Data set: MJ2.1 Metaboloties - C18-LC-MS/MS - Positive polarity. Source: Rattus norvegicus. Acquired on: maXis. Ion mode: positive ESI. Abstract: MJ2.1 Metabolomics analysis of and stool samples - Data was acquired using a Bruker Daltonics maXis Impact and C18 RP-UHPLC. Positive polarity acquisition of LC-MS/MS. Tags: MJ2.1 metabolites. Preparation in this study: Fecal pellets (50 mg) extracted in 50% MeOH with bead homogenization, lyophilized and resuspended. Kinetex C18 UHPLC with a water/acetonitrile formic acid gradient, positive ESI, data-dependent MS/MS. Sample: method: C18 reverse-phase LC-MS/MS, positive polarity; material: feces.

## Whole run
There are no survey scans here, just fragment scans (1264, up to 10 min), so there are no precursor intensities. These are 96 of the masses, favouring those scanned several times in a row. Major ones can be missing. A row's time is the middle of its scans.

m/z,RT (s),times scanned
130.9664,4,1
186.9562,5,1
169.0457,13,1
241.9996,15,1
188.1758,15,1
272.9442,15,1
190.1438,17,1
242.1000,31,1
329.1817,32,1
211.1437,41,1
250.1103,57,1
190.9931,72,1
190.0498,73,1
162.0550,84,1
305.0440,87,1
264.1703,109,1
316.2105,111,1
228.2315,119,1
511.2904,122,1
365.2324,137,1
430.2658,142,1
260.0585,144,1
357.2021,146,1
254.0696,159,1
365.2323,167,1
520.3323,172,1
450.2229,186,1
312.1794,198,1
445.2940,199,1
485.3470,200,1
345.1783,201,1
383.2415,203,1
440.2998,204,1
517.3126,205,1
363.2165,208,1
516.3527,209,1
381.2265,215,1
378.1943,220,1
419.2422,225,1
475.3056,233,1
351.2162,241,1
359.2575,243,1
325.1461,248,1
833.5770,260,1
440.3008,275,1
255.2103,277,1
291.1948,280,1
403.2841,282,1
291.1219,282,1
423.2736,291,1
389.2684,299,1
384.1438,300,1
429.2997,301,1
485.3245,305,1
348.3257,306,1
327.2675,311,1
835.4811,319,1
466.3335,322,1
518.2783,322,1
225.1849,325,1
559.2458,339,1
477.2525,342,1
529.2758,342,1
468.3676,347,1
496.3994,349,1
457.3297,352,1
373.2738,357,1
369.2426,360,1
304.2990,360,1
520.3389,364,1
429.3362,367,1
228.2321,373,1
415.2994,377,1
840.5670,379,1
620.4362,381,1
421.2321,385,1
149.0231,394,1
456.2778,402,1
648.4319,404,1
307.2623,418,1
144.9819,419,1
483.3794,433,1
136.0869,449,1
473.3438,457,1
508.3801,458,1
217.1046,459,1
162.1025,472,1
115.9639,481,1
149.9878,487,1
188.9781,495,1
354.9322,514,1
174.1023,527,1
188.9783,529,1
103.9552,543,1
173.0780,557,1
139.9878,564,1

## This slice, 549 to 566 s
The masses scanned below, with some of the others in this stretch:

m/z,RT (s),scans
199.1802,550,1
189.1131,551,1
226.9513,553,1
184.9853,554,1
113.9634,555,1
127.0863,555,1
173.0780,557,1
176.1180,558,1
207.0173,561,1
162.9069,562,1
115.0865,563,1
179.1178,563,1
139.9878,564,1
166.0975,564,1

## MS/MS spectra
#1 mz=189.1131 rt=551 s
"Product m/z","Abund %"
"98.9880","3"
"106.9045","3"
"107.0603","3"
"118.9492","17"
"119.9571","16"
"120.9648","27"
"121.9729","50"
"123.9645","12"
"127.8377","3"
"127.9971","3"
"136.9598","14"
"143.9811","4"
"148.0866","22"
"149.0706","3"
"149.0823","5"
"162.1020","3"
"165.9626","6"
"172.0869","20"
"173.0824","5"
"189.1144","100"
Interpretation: Reads as inorganic or metal-containing ion. Estimated probability 0.80.

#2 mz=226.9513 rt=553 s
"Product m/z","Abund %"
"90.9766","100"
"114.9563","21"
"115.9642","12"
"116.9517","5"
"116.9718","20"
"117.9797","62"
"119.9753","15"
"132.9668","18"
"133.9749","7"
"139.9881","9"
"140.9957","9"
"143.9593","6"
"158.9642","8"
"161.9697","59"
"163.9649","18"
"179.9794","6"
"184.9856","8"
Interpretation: Reads as salt cluster ion. Estimated probability 0.80.

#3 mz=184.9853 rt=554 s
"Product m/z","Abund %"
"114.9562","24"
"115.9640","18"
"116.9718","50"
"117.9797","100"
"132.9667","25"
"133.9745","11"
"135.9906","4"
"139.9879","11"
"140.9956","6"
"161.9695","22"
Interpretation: Reads as inorganic or metal-containing ion. Estimated probability 0.80.

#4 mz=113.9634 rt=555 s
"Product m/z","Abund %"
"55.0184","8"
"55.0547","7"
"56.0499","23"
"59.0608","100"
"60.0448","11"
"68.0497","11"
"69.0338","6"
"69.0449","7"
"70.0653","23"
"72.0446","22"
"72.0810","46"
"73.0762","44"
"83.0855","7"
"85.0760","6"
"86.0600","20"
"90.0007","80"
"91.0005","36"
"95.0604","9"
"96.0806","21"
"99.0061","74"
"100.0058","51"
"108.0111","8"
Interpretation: Likely iron adduct ion: FeC2H4NO+. This scan alone may not settle the call. Estimated probability 0.95.

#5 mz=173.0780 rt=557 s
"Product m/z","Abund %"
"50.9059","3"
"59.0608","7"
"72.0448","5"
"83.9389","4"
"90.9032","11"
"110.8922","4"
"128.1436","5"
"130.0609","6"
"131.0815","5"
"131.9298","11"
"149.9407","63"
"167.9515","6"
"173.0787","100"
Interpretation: Ion formula probably C6H14NaO4+.

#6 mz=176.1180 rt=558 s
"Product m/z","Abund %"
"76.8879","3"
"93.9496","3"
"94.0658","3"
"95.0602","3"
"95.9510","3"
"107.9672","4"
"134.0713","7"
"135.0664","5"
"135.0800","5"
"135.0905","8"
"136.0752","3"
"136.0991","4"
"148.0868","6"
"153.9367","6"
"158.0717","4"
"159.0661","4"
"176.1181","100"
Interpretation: Ion formula probably C10H14N3+.

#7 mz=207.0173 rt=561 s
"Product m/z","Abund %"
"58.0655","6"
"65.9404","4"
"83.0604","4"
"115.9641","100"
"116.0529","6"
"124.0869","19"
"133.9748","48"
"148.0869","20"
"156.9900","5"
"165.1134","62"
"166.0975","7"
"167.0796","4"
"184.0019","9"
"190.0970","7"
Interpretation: Low-mass fragments fit 58.0655 C3H8N+. No formula scored well. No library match.

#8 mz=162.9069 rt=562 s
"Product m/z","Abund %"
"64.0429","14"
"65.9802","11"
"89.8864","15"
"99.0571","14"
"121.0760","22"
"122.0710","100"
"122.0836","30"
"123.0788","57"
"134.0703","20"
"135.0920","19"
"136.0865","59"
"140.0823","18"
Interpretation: No formula scored well. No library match.

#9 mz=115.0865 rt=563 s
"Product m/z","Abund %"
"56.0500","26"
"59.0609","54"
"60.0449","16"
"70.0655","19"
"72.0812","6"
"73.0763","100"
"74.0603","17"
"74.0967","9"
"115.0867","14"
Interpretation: Likely formula C5H10N2O ([M+H]+, ion C5H11N2O+). Estimated probability 0.89.
Possible structures for C5H10N2O [M+H]+ (probability): N-(1-aminopropylidene)acetamide, CCC(N)=NC(C)=O, p=0.08; N-ethanimidoyl-N-methylacetamide, CC(=N)N(C)C(C)=O, p=0.05; something else, p=0.87
Fragment ions: 56.0500 = C3H6N+; 59.0609 = C2H7N2+; 60.0449 = C2H6NO+; 70.0655 = C4H8N+; 72.0812 = C4H10N+; 73.0763 = C3H9N2+; 74.0603 = C3H8NO+; 115.0867 = C5H11N2O+ precursor

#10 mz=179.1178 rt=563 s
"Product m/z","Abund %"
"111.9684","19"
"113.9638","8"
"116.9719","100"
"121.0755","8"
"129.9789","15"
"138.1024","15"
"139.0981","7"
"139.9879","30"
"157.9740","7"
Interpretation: Low-mass fragments fit 138.1024 C7H12N3+, 121.0755 C7H9N2+. No formula scored well. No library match.

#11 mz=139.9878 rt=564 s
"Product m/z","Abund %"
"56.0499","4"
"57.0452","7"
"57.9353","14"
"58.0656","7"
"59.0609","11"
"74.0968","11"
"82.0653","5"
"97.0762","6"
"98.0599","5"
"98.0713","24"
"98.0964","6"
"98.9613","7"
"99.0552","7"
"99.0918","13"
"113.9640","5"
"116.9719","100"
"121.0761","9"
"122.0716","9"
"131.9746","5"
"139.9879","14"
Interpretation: Likely nickel adduct ion: NiC4H6N2+. Estimated probability 0.60.

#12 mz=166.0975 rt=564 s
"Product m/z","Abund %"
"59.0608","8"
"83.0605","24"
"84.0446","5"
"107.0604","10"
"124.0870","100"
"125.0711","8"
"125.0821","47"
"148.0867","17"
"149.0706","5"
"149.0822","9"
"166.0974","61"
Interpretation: Likely formula C8H11N3O ([M+H]+, ion C8H12N3O+). Estimated probability 0.89.
Possible structures for C8H11N3O [M+H]+ (probability): N-(2,5-dimethylpyrimidin-4-yl)acetamide, CC(=O)Nc1nc(C)ncc1C (in silico), p=0.09; CC(=O)Nc1cnc(C)nc1C (in silico), p=0.04; CC(=O)Nc1nc(C)cnc1C (in silico), p=0.04; something else, p=0.83
Fragment ions: 59.0608 = C2H7N2+; 83.0605 = C4H7N2+; 84.0446 = C4H6NO+; 107.0604 = C6H7N2+; 124.0870 = C6H10N3+; 125.0711 = C6H9N2O+; 148.0867 = C8H10N3+; 149.0706 = C8H9N2O+; 166.0974 = C8H12N3O+ precursor

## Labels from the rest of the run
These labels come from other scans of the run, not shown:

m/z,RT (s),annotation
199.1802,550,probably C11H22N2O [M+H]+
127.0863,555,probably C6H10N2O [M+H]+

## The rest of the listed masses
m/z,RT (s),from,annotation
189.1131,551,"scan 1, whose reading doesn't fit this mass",unknown
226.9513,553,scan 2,probably a salt cluster ion
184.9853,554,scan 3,probably an inorganic or metal-containing ion
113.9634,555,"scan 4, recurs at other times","probably an iron adduct ion (perhaps background, or a peak's tail)"
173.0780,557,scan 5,tentatively C6H14NaO4+
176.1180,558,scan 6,tentatively C10H14N3+
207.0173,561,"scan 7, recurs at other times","unknown (perhaps background, or a peak's tail)"
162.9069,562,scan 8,unknown
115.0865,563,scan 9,probably C5H10N2O [M+H]+
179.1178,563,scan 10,unknown
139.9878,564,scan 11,probably a nickel adduct ion
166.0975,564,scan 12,probably C8H11N3O [M+H]+